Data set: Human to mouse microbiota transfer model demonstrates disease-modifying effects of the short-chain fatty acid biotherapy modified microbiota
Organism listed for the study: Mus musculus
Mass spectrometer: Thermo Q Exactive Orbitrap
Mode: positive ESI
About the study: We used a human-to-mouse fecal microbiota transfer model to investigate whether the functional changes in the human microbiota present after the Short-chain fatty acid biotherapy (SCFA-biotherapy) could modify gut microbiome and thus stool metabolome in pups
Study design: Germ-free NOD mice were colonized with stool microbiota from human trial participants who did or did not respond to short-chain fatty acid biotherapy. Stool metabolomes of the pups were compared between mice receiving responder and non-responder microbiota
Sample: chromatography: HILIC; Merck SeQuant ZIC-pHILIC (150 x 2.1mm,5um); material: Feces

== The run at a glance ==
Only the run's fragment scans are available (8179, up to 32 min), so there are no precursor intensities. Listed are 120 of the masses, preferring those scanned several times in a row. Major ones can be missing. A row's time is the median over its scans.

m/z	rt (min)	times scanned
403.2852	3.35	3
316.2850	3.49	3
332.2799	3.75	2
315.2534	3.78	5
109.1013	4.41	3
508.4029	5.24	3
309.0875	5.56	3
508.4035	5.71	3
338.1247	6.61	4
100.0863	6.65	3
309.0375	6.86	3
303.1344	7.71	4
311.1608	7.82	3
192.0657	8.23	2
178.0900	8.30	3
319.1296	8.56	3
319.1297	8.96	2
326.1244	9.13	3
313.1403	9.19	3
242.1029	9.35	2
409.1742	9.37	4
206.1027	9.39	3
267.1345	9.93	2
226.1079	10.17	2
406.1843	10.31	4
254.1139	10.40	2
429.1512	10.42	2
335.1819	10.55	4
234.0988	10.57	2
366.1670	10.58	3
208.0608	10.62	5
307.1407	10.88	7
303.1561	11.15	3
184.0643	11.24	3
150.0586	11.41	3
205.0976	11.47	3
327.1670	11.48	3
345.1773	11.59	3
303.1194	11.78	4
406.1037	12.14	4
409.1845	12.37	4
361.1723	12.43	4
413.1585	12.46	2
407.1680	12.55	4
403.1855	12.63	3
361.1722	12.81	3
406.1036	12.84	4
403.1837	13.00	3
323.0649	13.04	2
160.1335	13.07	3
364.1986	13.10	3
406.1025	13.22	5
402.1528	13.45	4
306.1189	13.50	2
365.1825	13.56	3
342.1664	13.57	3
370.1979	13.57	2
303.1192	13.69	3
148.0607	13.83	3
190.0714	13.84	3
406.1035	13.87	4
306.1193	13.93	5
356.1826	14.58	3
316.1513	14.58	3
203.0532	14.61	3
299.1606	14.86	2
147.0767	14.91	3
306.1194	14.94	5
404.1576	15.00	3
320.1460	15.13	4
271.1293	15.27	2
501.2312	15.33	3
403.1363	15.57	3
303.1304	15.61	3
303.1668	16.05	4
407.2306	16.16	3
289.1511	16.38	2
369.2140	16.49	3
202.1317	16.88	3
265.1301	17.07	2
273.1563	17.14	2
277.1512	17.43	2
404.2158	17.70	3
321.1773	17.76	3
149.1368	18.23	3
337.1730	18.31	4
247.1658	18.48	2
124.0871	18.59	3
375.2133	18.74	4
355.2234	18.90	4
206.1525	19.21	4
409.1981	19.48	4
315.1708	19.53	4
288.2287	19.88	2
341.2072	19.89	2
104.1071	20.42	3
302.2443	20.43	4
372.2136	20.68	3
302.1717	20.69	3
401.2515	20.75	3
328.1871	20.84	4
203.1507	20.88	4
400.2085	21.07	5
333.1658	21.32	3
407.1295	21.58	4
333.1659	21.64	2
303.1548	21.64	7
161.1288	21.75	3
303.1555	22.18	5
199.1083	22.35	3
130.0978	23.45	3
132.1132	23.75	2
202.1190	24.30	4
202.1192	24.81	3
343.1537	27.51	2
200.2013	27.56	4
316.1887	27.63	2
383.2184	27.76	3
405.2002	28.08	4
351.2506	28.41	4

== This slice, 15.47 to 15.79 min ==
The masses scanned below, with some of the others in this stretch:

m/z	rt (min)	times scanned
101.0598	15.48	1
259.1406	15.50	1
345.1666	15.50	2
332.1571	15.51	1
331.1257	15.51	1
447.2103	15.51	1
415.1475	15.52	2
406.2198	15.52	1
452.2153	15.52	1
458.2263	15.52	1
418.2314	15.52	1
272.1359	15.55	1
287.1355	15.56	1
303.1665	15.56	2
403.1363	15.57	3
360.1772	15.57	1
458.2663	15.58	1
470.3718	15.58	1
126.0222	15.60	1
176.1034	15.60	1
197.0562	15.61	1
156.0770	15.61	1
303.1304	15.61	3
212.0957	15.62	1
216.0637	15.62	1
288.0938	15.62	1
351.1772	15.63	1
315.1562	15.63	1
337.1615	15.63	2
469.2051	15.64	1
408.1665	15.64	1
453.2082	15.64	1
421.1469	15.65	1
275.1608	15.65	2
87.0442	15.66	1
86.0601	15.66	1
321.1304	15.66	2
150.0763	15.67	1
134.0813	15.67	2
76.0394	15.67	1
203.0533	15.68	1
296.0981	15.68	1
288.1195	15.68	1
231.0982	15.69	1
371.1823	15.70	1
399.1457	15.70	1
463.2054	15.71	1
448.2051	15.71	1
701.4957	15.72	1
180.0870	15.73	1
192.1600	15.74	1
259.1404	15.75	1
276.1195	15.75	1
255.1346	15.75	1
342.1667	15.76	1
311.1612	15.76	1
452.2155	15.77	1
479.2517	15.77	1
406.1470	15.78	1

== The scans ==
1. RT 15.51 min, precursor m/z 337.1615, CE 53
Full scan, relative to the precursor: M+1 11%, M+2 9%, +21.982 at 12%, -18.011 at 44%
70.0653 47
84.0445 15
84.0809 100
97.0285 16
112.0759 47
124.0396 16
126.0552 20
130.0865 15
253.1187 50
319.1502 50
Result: C13H25N2O8+; most likely C13H24N2O8 as [M+H]+. No structure assigned. Class: Carboxylic acids and derivatives.
Peaks:
- 70.0653 C4H8N+
- 84.0445 C4H6NO+
- 84.0809 C5H10N+
- 97.0285 C5H5O2+
- 112.0759 C6H10NO+
- 124.0396 C6H6NO2+
- 126.0552 C6H8NO2+
- 130.0865 C6H12NO2+
- 253.1187 C12H17N2O4+
- 319.1502 C13H23N2O7+ loss of H2O
Structure candidates for C13H24N2O8 [M+H]+, most likely first:
- N(alpha)-formyl-N(epsilon)-fructosyllysine, O=CNC(CCCCNCC(=O)C(O)C(O)C(O)CO)C(=O)O 0.09
- O=CNCCCCC(NCC(=O)C(O)C(O)C(O)CO)C(=O)O (in silico) 0.03
- none of these 0.88

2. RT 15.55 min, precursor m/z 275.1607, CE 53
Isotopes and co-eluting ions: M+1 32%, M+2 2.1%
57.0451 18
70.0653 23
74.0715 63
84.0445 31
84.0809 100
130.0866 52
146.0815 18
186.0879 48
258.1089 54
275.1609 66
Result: Ion formula probably C12H23N2O5+. This spectrum alone may not be enough to confirm it.
Peaks:
- 57.0451 C2H5N2+
- 70.0653 C4H8N+
- 84.0445 C4H6NO+ loss of C8H17NO4
- 84.0809 C5H10N+ loss of C7H13NO5
- 130.0866 C6H12NO2+ loss of C6H11NO3
- 146.0815 C6H12NO3+ loss of C6H11NO2
- 275.1609 C12H23N2O5+ (precursor)

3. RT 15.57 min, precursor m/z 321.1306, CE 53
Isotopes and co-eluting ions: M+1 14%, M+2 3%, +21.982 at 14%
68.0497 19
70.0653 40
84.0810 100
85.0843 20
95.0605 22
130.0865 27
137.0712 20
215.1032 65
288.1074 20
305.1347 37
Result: Ion formula probably C12H21N2O8+. This scan alone may not settle the call.
Peaks:
- 68.0497 C4H6N+
- 70.0653 C4H8N+
- 84.0810 C5H10N+
- 95.0605 C5H7N2+
- 130.0865 C6H12NO2+ loss of C6H9NO6
- 137.0712 C7H9N2O+ loss of C5H12O7
- 215.1032 C9H15N2O4+ loss of C3H6O4

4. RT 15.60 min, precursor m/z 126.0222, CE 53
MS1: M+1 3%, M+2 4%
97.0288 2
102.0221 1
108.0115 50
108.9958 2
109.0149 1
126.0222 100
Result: Best structure, with high confidence: Taurine, NCCS(=O)(=O)O (C2H7NO3S, [M+H]+).
Peaks:
- 108.0115 C2H6NO2S+ loss of H2O
- 126.0222 C2H8NO3S+ (precursor)
Structure candidates for C2H7NO3S [M+H]+, most likely first:
- Taurine, NCCS(=O)(=O)O 0.93
- none of these 0.07

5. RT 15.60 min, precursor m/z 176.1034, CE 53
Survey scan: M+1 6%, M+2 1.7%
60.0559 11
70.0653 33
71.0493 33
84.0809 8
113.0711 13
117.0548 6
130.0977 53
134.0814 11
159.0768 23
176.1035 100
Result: [M+H]+ of C6H13N3O3; best candidate, uncertain: 5-Guanidino-2-hydroxypentanoic acid, N=C(N)NCCCC(O)C(=O)O.
Peaks:
- 70.0653 C4H8N+ loss of C2H6N2O3
- 71.0493 C4H7O+ loss of C2H7N3O2
- 84.0809 C5H10N+ loss of CH4N2O3
- 113.0711 C5H9N2O+ loss of CH5NO2
- 117.0548 C5H9O3+ loss of CH5N3
- 130.0977 C5H12N3O+ loss of CH2O2
- 134.0814 C5H12NO3+ loss of CH2N2
- 159.0768 C6H11N2O3+ loss of NH3
- 176.1035 C6H14N3O3+ (precursor)
Structure candidates for C6H13N3O3 [M+H]+, most likely first:
- 5-Guanidino-2-hydroxypentanoic acid, N=C(N)NCCCC(O)C(=O)O 0.59
- none of these 0.41

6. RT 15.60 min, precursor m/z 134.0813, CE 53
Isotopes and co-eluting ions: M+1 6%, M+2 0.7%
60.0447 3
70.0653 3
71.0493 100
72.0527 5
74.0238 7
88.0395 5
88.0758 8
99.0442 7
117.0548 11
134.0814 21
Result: The ion is C5H12NO3+. Possibly formed in the source.
Peaks:
- 71.0493 C4H7O+ loss of CH5NO2
- 74.0238 C2H4NO2+ loss of C3H8O
- 88.0395 C3H6NO2+ loss of C2H6O
- 88.0758 C4H10NO+ loss of CH2O2
- 99.0442 C5H7O2+ loss of H2O + NH3
- 117.0548 C5H9O3+ loss of NH3
- 134.0814 C5H12NO3+ (precursor)

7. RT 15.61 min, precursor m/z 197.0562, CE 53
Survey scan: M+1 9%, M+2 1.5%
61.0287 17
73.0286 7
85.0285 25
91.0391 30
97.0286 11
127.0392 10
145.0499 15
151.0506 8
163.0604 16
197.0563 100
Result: Level 4: C8H8N2O4 | [M+H]+.
Peaks:
- 61.0287 C2H5O2+ loss of C6H4N2O2
- 73.0286 C3H5O2+ loss of C5H4N2O2
- 85.0285 C4H5O2+ loss of C4H4N2O2
- 97.0286 C5H5O2+ loss of C3H4N2O2
- 127.0392 C6H7O3+ loss of C2H2N2O
- 151.0506 C7H7N2O2+ loss of CH2O2
- 197.0563 C8H9N2O4+ (precursor)

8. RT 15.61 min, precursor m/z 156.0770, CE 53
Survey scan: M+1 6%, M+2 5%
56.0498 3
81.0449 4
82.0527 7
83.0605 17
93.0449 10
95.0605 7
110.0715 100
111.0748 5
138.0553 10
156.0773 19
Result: [M+H]+, C6H9N3O2, NC(Cc1cnc[nH]1)C(=O)O, histidine [level 2].
Peaks:
- 56.0498 C3H6N+ loss of C3H4N2O2
- 81.0449 C4H5N2+ (piece *Cc1cnc[nH]1)
- 83.0605 C4H7N2+ (piece *Cc1cnc[nH]1)
- 93.0449 C5H5N2+ loss of CH5NO2
- 95.0605 C5H7N2+ loss of CH3NO2
- 110.0715 C5H8N3+ histidine immonium
- 156.0773 C6H10N3O2+ (precursor)

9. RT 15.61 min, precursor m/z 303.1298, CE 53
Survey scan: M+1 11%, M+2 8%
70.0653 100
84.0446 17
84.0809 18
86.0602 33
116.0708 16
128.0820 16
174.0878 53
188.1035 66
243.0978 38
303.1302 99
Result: C11H19N4O6+; most likely C11H18N4O6 as [M+H]+. No structure assigned. Class: Carboxylic acids and derivatives.
Peaks:
- 70.0653 C4H8N+
- 84.0446 C4H6NO+
- 84.0809 C5H10N+
- 86.0602 C4H8NO+
- 116.0708 C5H10NO2+ loss of C6H9N3O4
- 128.0820 C5H10N3O+ loss of C6H9NO5
- 174.0878 C6H12N3O3+ loss of C5H7NO3
- 188.1035 C7H14N3O3+ loss of C4H5NO3
- 243.0978 C10H15N2O5+ loss of CH4N2O
- 303.1302 C11H19N4O6+ (precursor)

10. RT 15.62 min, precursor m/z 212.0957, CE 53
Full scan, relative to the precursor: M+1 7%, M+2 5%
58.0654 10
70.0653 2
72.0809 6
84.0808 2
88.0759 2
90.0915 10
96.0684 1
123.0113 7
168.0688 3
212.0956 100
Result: The ion is C7H18NO4S+.
Peaks:
- 58.0654 C3H8N+ loss of C4H10O4S
- 70.0653 C4H8N+
- 72.0809 C4H10N+ loss of C3H8O4S
- 84.0808 C5H10N+
- 88.0759 C4H10NO+ loss of C3H8O3S
- 90.0915 C4H12NO+ loss of C3H6O3S
- 123.0113 C3H7O3S+ loss of C4H11NO
- 168.0688 C5H14NO3S+ loss of C2H4O
- 212.0956 C7H18NO4S+ (precursor)

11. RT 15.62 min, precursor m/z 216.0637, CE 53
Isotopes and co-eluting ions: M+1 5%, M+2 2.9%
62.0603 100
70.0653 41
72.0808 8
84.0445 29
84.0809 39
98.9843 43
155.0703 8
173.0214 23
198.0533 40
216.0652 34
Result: [M+H]+ of C5H14NO6P, probably glycerol-3-phosphoethanolamine, NCCOP(=O)(O)OCC(O)CO.
Peaks:
- 62.0603 C2H8NO+ loss of C3H7O5P
- 70.0653 C4H8N+
- 72.0808 C4H10N+ loss of CH5O6P
- 84.0445 C4H6NO+
- 84.0809 C5H10N+
- 98.9843 H4O4P+ loss of C5H11NO2
- 173.0214 C3H10O6P+ loss of C2H5N
- 198.0533 C5H13NO5P+ loss of H2O
- 216.0652 C5H15NO6P+ (precursor)
Structure candidates for C5H14NO6P [M+H]+, most likely first:
- glycerol-3-phosphoethanolamine, NCCOP(=O)(O)OCC(O)CO 0.87
- none of these 0.13

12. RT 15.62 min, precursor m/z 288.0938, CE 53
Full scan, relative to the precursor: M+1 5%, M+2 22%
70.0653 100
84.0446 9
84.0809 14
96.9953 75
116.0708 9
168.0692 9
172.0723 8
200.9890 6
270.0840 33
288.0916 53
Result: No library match. No formula scored well. Precursor loses H2O to 270.0840. Small ions: 172.0723 C6H10N3O3+, 116.0708 C5H10NO2+, 84.0809 C5H10N+, 84.0446 C4H6NO+, 70.0653 C4H8N+.

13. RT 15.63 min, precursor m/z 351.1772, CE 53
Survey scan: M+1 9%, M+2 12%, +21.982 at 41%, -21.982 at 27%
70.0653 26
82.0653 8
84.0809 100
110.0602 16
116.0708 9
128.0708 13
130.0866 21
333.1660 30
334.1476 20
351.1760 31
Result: C14H27N2O8+; most likely C14H26N2O8 as [M+H]+. No structure assigned.
Peaks:
- 70.0653 C4H8N+
- 82.0653 C5H8N+
- 84.0809 C5H10N+
- 110.0602 C6H8NO+
- 116.0708 C5H10NO2+
- 128.0708 C6H10NO2+
- 130.0866 C6H12NO2+
- 333.1660 C14H25N2O7+ loss of H2O
- 351.1760 C14H27N2O8+ (precursor)

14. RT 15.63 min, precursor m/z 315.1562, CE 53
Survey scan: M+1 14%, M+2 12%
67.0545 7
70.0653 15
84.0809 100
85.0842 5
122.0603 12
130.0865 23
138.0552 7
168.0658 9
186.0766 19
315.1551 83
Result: The ion is C14H23N2O6+.
Peaks:
- 67.0545 C5H7+
- 70.0653 C4H8N+
- 84.0809 C5H10N+
- 122.0603 C7H8NO+ loss of C7H15NO5
- 130.0865 C6H12NO2+ loss of C8H11NO4
- 138.0552 C7H8NO2+ loss of C7H15NO4
- 168.0658 C8H10NO3+ loss of C6H13NO3
- 186.0766 C8H12NO4+ loss of C6H11NO2
- 315.1551 C14H23N2O6+ (precursor)

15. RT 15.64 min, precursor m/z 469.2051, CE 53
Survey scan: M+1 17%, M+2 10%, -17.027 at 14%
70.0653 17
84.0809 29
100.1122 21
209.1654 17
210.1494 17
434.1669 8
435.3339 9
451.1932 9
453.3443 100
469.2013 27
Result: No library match. No formula scored well. Small ions: 100.1122 C6H14N+, 84.0809 C5H10N+, 70.0653 C4H8N+.

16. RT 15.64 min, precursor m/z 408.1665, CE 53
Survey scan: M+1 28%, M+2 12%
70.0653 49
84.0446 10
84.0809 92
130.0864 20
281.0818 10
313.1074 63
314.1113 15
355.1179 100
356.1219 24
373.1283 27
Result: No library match. Ranked ion formulas (unconfirmed): C20H26NO8+ 0.66. Assuming C20H26NO8+: fragment formulas: 373.1283 C20H21O7+, 355.1179 C20H19O6+, 313.1074 C18H17O5+, 281.0818 C17H13O4+. Precursor loses H2O + NH3 to 373.1283.

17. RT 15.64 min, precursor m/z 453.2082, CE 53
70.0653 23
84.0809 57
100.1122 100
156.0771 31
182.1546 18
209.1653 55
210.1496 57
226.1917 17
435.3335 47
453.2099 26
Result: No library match. No formula scored well. Small ions: 156.0771 C6H10N3O2+, 100.1122 C6H14N+, 84.0809 C5H10N+, 70.0653 C4H8N+. The spectrum may be mixed.

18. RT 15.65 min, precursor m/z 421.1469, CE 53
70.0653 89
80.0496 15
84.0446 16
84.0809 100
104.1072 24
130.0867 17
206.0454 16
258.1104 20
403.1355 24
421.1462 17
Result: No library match. Ranked ion formulas (unconfirmed): C16H25N2O11+ 0.29. Small ions: 130.0867 C6H12NO2+, 104.1072 C5H14NO+, 84.0809 C5H10N+, 84.0446 C4H6NO+, 80.0496 C5H6N+, 70.0653 C4H8N+. The spectrum may be mixed.

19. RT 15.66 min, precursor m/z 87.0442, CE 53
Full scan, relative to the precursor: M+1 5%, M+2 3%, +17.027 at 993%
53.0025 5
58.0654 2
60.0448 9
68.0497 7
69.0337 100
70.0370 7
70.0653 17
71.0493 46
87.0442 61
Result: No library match. No formula scored well. Precursor loses H2O to 69.0337. Small ions: 71.0493 C4H7O+, 69.0337 C4H5O+.

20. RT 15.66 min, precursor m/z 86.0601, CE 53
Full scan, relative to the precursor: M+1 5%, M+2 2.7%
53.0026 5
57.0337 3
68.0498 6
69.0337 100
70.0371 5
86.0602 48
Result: The ion is C4H8NO+. Possibly formed in the source.
Peaks:
- 68.0498 C4H6N+ loss of H2O
- 69.0337 C4H5O+ loss of NH3
- 86.0602 C4H8NO+ (precursor)

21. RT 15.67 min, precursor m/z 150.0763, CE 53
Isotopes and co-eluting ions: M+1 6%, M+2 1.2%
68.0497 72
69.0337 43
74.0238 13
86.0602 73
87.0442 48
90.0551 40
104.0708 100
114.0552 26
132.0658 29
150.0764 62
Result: [M+H]+ of C5H11NO4; best candidate, uncertain: NC(CC(O)CO)C(=O)O.
Peaks:
- 68.0497 C4H6N+
- 69.0337 C4H5O+
- 74.0238 C2H4NO2+ loss of C3H8O2
- 86.0602 C4H8NO+ loss of CH2O2 + H2O
- 87.0442 C4H7O2+ loss of CH5NO2
- 90.0551 C3H8NO2+ loss of C2H4O2
- 104.0708 C4H10NO2+ loss of CH2O2
- 114.0552 C5H8NO2+ loss of 2 H2O
- 132.0658 C5H10NO3+ loss of H2O
- 150.0764 C5H12NO4+ (precursor)
Structure candidates for C5H11NO4 [M+H]+, most likely first:
- NC(CC(O)CO)C(=O)O 0.64
- 2-amino-4,4-dihydroxy-3-methylbutanoic acid, CC(C(O)O)C(N)C(=O)O 0.06
- none of these 0.30

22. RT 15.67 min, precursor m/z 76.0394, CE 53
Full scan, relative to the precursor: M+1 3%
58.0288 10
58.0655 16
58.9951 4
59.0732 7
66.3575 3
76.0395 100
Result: The ion is C2H6NO2+.

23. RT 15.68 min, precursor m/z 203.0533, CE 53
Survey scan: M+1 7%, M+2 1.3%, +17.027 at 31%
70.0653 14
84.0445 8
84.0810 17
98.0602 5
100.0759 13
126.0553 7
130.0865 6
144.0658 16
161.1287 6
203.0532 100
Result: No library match. No formula scored well. Small ions: 126.0553 C6H8NO2+, 98.0602 C5H8NO+, 84.0445 C4H6NO+.

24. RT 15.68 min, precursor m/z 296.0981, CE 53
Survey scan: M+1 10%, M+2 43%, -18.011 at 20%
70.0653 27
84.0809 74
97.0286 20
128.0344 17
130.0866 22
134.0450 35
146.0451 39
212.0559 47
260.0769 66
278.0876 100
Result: C10H18NO9+; most likely C10H17NO9 as [M+H]+. No structure assigned.
Peaks:
- 70.0653 C4H8N+
- 84.0809 C5H10N+
- 97.0286 C5H5O2+ loss of C5H13NO7
- 128.0344 C5H6NO3+ loss of C5H12O6
- 130.0866 C6H12NO2+ loss of C4H6O7
- 134.0450 C4H8NO4+ loss of C6H10O5
- 146.0451 C5H8NO4+ loss of C5H10O5
- 212.0559 C9H10NO5+
- 260.0769 C10H14NO7+ loss of 2 H2O
- 278.0876 C10H16NO8+ loss of H2O
Structure candidates for C10H17NO9 [M+H]+, most likely first:
- O=C(O)CC(NCC1(O)OC(CO)C(O)C1O)C(=O)O 0.11
- O=C(O)CC(NCC(=O)C(O)C(O)C(O)CO)C(=O)O 0.05
- none of these 0.84

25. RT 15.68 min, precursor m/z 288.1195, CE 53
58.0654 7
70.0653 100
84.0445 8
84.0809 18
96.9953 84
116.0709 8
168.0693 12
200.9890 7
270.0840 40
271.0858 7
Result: Ion formula probably C11H18N3O6+. The spectrum may be mixed.

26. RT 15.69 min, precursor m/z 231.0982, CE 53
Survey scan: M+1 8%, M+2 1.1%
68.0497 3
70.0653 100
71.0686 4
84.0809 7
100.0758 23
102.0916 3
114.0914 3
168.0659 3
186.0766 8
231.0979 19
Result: [M+H]+ of C9H14N2O5; a weak lead is H-Pro-Asp-OH, O=C(O)CC(NC(=O)C1CCCN1)C(=O)O or something close to it.
Peaks:
- 70.0653 C4H8N+ loss of C5H7NO5
- 84.0809 C5H10N+ loss of C4H5NO5
- 100.0758 C5H10NO+ loss of C4H5NO4
- 186.0766 C8H12NO4+ loss of CH3NO
- 231.0979 C9H15N2O5+ (precursor)

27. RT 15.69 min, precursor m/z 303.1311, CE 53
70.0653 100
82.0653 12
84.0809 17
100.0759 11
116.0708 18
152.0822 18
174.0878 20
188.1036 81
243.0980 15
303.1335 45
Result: C11H19N4O6+; most likely C11H18N4O6 as [M+H]+. No structure assigned. This scan alone may not settle the call. The spectrum may be mixed.
Peaks:
- 70.0653 C4H8N+
- 82.0653 C5H8N+
- 84.0809 C5H10N+
- 100.0759 C5H10NO+
- 116.0708 C5H10NO2+ loss of C6H9N3O4
- 152.0822 C7H10N3O+ loss of C4H9NO5
- 174.0878 C6H12N3O3+ loss of C5H7NO3
- 188.1036 C7H14N3O3+ loss of C4H5NO3
- 243.0980 C10H15N2O5+ loss of CH4N2O
- 303.1335 C11H19N4O6+ (precursor)

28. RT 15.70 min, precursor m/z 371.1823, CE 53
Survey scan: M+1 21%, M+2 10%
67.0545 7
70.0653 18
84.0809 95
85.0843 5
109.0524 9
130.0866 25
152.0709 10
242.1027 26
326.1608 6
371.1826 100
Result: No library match. Ranked ion formulas (unconfirmed): C17H27N2O7+ 0.58. Assuming C17H27N2O7+: assigned product ions: 326.1608 C16H24NO6+, 242.1027 C11H16NO5+, 152.0709 C8H10NO2+, 130.0866 C6H12NO2+, 84.0809 C5H10N+, 70.0653 C4H8N+, 67.0545 C5H7+.

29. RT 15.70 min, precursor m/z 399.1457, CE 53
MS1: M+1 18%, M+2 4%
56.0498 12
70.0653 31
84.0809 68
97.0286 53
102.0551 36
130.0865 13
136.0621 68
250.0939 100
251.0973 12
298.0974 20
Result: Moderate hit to S-adenosyl-L-methionine, C[S+](CCC(N)C(=O)O)CC1OC(n2cnc3c(N)ncnc32)C(O)C1O; C15H23N6O5S as [M]+. The formula is firmer than the structure.
Peaks:
- 56.0498 C3H6N+
- 97.0286 C5H5O2+
- 102.0551 C4H8NO2+
- 136.0621 C5H6N5+
- 250.0939 C10H12N5O3+ loss of C5H11NO2S
- 298.0974 C11H16N5O3S+ loss of C4H7NO2

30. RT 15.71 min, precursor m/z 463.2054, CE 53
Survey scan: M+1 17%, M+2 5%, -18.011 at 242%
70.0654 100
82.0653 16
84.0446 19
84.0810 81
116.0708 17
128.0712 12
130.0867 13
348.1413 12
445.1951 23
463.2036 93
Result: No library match. Ranked ion formulas (unconfirmed): C27H31N2O3S+ 0.28; C18H31N4O10+ 0.10. Precursor loses H2O to 445.1951. Small ions: 130.0867 C6H12NO2+, 128.0712 C6H10NO2+, 116.0708 C5H10NO2+, 84.0810 C5H10N+, 84.0446 C4H6NO+, 82.0653 C5H8N+, 70.0654 C4H8N+.

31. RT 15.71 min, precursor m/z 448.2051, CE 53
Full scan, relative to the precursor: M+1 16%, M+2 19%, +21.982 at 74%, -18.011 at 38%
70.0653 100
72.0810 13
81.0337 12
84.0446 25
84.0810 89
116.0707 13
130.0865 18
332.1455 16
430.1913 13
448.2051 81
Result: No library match. No formula scored well. Small ions: 130.0865 C6H12NO2+, 116.0707 C5H10NO2+, 84.0810 C5H10N+, 84.0446 C4H6NO+, 81.0337 C5H5O+, 72.0810 C4H10N+, 70.0653 C4H8N+.

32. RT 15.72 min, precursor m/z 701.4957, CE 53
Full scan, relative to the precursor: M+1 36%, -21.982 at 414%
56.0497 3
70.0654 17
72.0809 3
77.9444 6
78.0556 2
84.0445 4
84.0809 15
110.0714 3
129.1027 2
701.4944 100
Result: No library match. No formula scored well. Small ions: 129.1027 C6H13N2O+, 110.0714 C5H8N3+, 84.0809 C5H10N+, 84.0445 C4H6NO+, 78.0556 C2H8NO2+, 72.0809 C4H10N+, 70.0654 C4H8N+, 56.0497 C3H6N+.

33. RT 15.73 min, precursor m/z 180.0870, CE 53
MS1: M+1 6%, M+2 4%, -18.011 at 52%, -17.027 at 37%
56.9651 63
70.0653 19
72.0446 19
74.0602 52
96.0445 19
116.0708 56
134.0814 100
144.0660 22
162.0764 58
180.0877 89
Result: C6H14NO5+; most likely C6H13NO5 as [M+H]+. No structure assigned.
Peaks:
- 70.0653 C4H8N+ loss of C2H6O5
- 72.0446 C3H6NO+ loss of C3H8O4
- 74.0602 C3H8NO+ loss of C3H6O4
- 96.0445 C5H6NO+
- 116.0708 C5H10NO2+ loss of CH2O2 + H2O
- 134.0814 C5H12NO3+ loss of CH2O2
- 144.0660 C6H10NO3+ loss of 2 H2O
- 162.0764 C6H12NO4+ loss of H2O
- 180.0877 C6H14NO5+ (precursor)
Structure candidates for C6H13NO5 [M+H]+, most likely first:
- 2-(2,3,4-trihydroxybutylamino)acetic acid, O=C(O)CNCC(O)C(O)CO 0.16
- CNC(C(=O)O)C(O)C(O)CO (in silico) 0.04
- none of these 0.80

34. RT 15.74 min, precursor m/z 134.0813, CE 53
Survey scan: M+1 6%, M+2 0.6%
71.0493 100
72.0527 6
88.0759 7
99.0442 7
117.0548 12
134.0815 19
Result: The ion is C5H12NO3+. Class: Carboxylic acids and derivatives.
Peaks:
- 71.0493 C4H7O+ loss of CH5NO2
- 88.0759 C4H10NO+ loss of CH2O2
- 99.0442 C5H7O2+ loss of H2O + NH3
- 117.0548 C5H9O3+ loss of NH3
- 134.0815 C5H12NO3+ (precursor)

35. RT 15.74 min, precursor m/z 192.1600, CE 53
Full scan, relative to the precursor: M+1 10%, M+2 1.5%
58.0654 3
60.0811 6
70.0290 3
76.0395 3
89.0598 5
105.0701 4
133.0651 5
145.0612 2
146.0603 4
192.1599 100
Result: Ion formula probably C9H22NO3+.
Peaks:
- 58.0654 C3H8N+ loss of C6H14O3
- 60.0811 C3H10N+ loss of C6H12O3
- 70.0290 C3H4NO+
- 76.0395 C2H6NO2+ loss of C7H16O
- 89.0598 C4H9O2+ loss of C5H13NO
- 105.0701 C8H9+
- 192.1599 C9H22NO3+ (precursor)
Structure candidates, most likely first:
- Triisopropanolamine, CC(O)CN(CC(C)O)CC(C)O as [M+H]+ 0.10
- 2-[2-(2-hydroxyethoxy)ethoxy]ethyl-trimethylazanium, C[N+](C)(C)CCOCCOCCO as [M]+ 0.05
- none of these 0.85

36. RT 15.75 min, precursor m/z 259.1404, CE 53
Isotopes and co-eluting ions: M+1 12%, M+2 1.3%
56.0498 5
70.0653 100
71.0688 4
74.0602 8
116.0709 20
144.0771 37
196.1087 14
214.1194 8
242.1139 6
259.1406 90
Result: [M+H]+ of C10H18N4O4; best candidate, uncertain: NC(CCCN=C1NC(=O)C(CCO)N1)C(=O)O.
Peaks:
- 56.0498 C3H6N+
- 70.0653 C4H8N+ loss of C6H11N3O4
- 74.0602 C3H8NO+ loss of C7H11N3O3
- 116.0709 C5H10NO2+ loss of C5H9N3O2
- 144.0771 C5H10N3O2+ loss of C5H9NO2
- 196.1087 C9H14N3O2+ loss of CH5NO2
- 214.1194 C9H16N3O3+ loss of CH3NO
- 242.1139 C10H16N3O4+ loss of NH3
- 259.1406 C10H19N4O4+ (precursor)
Structure candidates for C10H18N4O4 [M+H]+, most likely first:
- NC(CCCN=C1NC(=O)C(CCO)N1)C(=O)O 0.52
- CC1(CO)NC(=NCCCC(N)C(=O)O)NC1=O 0.11
- none of these 0.37

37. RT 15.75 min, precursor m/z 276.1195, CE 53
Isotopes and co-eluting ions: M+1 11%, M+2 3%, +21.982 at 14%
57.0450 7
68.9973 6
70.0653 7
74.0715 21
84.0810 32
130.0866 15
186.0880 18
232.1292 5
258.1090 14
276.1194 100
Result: The ion is C10H18N3O6+.
Peaks:
- 57.0450 C2H5N2+
- 68.9973 C3HO2+
- 70.0653 C4H8N+
- 84.0810 C5H10N+ loss of C5H8N2O6
- 130.0866 C6H12NO2+ loss of C4H6N2O4
- 186.0880 C7H12N3O3+ loss of C3H6O3
- 232.1292 C9H18N3O4+ loss of CO2
- 258.1090 C10H16N3O5+ loss of H2O
- 276.1194 C10H18N3O6+ (precursor)

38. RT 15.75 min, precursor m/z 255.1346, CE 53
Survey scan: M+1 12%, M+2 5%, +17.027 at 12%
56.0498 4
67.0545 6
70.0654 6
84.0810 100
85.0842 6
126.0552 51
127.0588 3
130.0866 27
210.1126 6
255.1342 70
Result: C12H19N2O4+; most likely C12H18N2O4 as [M+H]+. No structure assigned.
Peaks:
- 67.0545 C5H7+ loss of C7H12N2O4
- 70.0654 C4H8N+ loss of C8H11NO4
- 84.0810 C5H10N+ loss of C7H9NO4
- 126.0552 C6H8NO2+ loss of C6H11NO2
- 130.0866 C6H12NO2+ loss of C6H7NO2
- 210.1126 C11H16NO3+ loss of CH3NO
- 255.1342 C12H19N2O4+ (precursor)
Structure candidates, most likely first:
- NC(CCCC[n+]1cc(O)cc(CO)c1)C(=O)O as [M]+ 0.12
- Pyridosine, Cc1cc(=O)c(O)cn1CCCCC(N)C(=O)O as [M+H]+ 0.10
- Cc1c(O)c(=O)ccn1CCCCC(N)C(=O)O as [M+H]+ 0.04
- none of these 0.74

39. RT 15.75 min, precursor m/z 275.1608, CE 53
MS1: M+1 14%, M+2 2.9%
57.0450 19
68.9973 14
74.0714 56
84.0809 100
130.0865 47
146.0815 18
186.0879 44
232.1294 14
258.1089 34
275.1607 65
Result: Ion formula probably C12H23N2O5+. This spectrum alone may not be enough to confirm it.
Peaks:
- 57.0450 C2H5N2+
- 68.9973 C3HO2+
- 84.0809 C5H10N+ loss of C7H13NO5
- 130.0865 C6H12NO2+ loss of C6H11NO3
- 146.0815 C6H12NO3+ loss of C6H11NO2
- 275.1607 C12H23N2O5+ (precursor)

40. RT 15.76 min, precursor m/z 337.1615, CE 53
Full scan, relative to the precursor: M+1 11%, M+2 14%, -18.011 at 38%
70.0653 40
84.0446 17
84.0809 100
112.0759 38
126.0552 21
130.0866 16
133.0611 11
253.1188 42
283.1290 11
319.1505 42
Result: C13H25N2O8+; most likely C13H24N2O8 as [M+H]+. No structure assigned.
Peaks:
- 70.0653 C4H8N+
- 84.0446 C4H6NO+
- 84.0809 C5H10N+
- 112.0759 C6H10NO+
- 126.0552 C6H8NO2+
- 130.0866 C6H12NO2+
- 133.0611 C4H9N2O3+
- 253.1188 C12H17N2O4+
- 283.1290 C13H19N2O5+ loss of 3 H2O
- 319.1505 C13H23N2O7+ loss of H2O
Structure candidates for C13H24N2O8 [M+H]+, most likely first:
- N(alpha)-formyl-N(epsilon)-fructosyllysine, O=CNC(CCCCNCC(=O)C(O)C(O)C(O)CO)C(=O)O 0.09
- O=CNCCCCC(NCC(=O)C(O)C(O)C(O)CO)C(=O)O (in silico) 0.03
- none of these 0.88

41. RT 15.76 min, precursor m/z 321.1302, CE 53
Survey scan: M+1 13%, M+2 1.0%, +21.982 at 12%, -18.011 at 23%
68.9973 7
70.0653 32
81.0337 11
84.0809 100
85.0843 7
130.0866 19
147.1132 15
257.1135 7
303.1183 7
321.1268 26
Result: Ion formula probably C12H21N2O8+.
Peaks:
- 68.9973 C3HO2+
- 70.0653 C4H8N+
- 81.0337 C5H5O+
- 84.0809 C5H10N+
- 130.0866 C6H12NO2+ loss of C6H9NO6
- 147.1132 C6H15N2O2+ loss of C6H6O6
- 257.1135 C11H17N2O5+ loss of CH2O2 + H2O
- 303.1183 C12H19N2O7+ loss of H2O
- 321.1268 C12H21N2O8+ (precursor)

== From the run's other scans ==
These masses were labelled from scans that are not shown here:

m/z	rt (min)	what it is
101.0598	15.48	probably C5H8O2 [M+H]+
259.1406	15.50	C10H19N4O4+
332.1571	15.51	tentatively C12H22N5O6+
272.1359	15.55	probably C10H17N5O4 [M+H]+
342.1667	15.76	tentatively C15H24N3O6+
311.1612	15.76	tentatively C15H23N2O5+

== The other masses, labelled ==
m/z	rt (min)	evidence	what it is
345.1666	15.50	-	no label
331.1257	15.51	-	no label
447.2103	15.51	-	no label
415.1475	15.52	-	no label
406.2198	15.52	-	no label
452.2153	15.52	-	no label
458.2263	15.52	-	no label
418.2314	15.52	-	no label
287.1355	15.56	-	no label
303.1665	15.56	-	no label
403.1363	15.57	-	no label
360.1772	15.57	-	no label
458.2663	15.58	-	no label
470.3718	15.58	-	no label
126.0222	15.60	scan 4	Taurine, C2H7NO3S [M+H]+
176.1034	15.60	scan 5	tentatively 5-Guanidino-2-hydroxypentanoic acid, C6H13N3O3 [M+H]+
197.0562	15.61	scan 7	probably C8H8N2O4 [M+H]+
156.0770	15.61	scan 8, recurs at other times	putatively histidine, C6H9N3O2 [M+H]+ (perhaps background, or a peak's tail)
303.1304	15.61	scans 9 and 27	probably C11H18N4O6 [M+H]+
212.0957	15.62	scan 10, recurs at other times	C7H18NO4S+ (perhaps background, or a peak's tail)
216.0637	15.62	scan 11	likely glycerol-3-phosphoethanolamine, C5H14NO6P [M+H]+
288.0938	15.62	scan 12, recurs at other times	no label (perhaps background, or a peak's tail)
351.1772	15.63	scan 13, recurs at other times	probably C14H26N2O8 [M+H]+ (perhaps background, or a peak's tail)
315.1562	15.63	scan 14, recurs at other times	C14H23N2O6+ (perhaps background, or a peak's tail)
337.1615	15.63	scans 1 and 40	probably C13H24N2O8 [M+H]+
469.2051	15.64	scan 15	no label
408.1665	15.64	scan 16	no label
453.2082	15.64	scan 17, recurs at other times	no label (perhaps background, or a peak's tail)
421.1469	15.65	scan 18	no label
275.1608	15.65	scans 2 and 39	tentatively C12H23N2O5+
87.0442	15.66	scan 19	no label
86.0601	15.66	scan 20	C4H8NO+
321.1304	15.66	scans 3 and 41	tentatively C12H21N2O8+
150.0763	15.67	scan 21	tentatively NC(CC(O)CO)C(=O)O, C5H11NO4 [M+H]+
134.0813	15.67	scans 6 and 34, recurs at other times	C5H12NO3+ (perhaps background, or a peak's tail)
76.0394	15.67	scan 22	probably C2H6NO2+
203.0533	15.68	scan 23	no label
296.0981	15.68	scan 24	probably C10H17NO9 [M+H]+
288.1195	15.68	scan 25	tentatively C11H18N3O6+ (the spectrum may be mixed)
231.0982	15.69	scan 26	tentatively H-Pro-Asp-OH or an isomer, C9H14N2O5 [M+H]+
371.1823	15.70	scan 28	no label
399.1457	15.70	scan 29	tentatively S-adenosyl-L-methionine or an isomer, C15H23N6O5S [M]+
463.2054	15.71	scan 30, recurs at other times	no label (perhaps background, or a peak's tail)
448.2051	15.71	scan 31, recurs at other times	no label (perhaps background, or a peak's tail)
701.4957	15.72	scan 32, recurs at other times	no label (perhaps background, or a peak's tail)
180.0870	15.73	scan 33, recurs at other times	probably C6H13NO5 [M+H]+ (perhaps background, or a peak's tail)
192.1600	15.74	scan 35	tentatively C9H22NO3+
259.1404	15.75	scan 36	tentatively NC(CCCN=C1NC(=O)C(CCO)N1)C(=O)O, C10H18N4O4 [M+H]+
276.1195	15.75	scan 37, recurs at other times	C10H18N3O6+ (perhaps background, or a peak's tail)
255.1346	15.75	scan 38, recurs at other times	probably C12H18N2O4 [M+H]+ (perhaps background, or a peak's tail)
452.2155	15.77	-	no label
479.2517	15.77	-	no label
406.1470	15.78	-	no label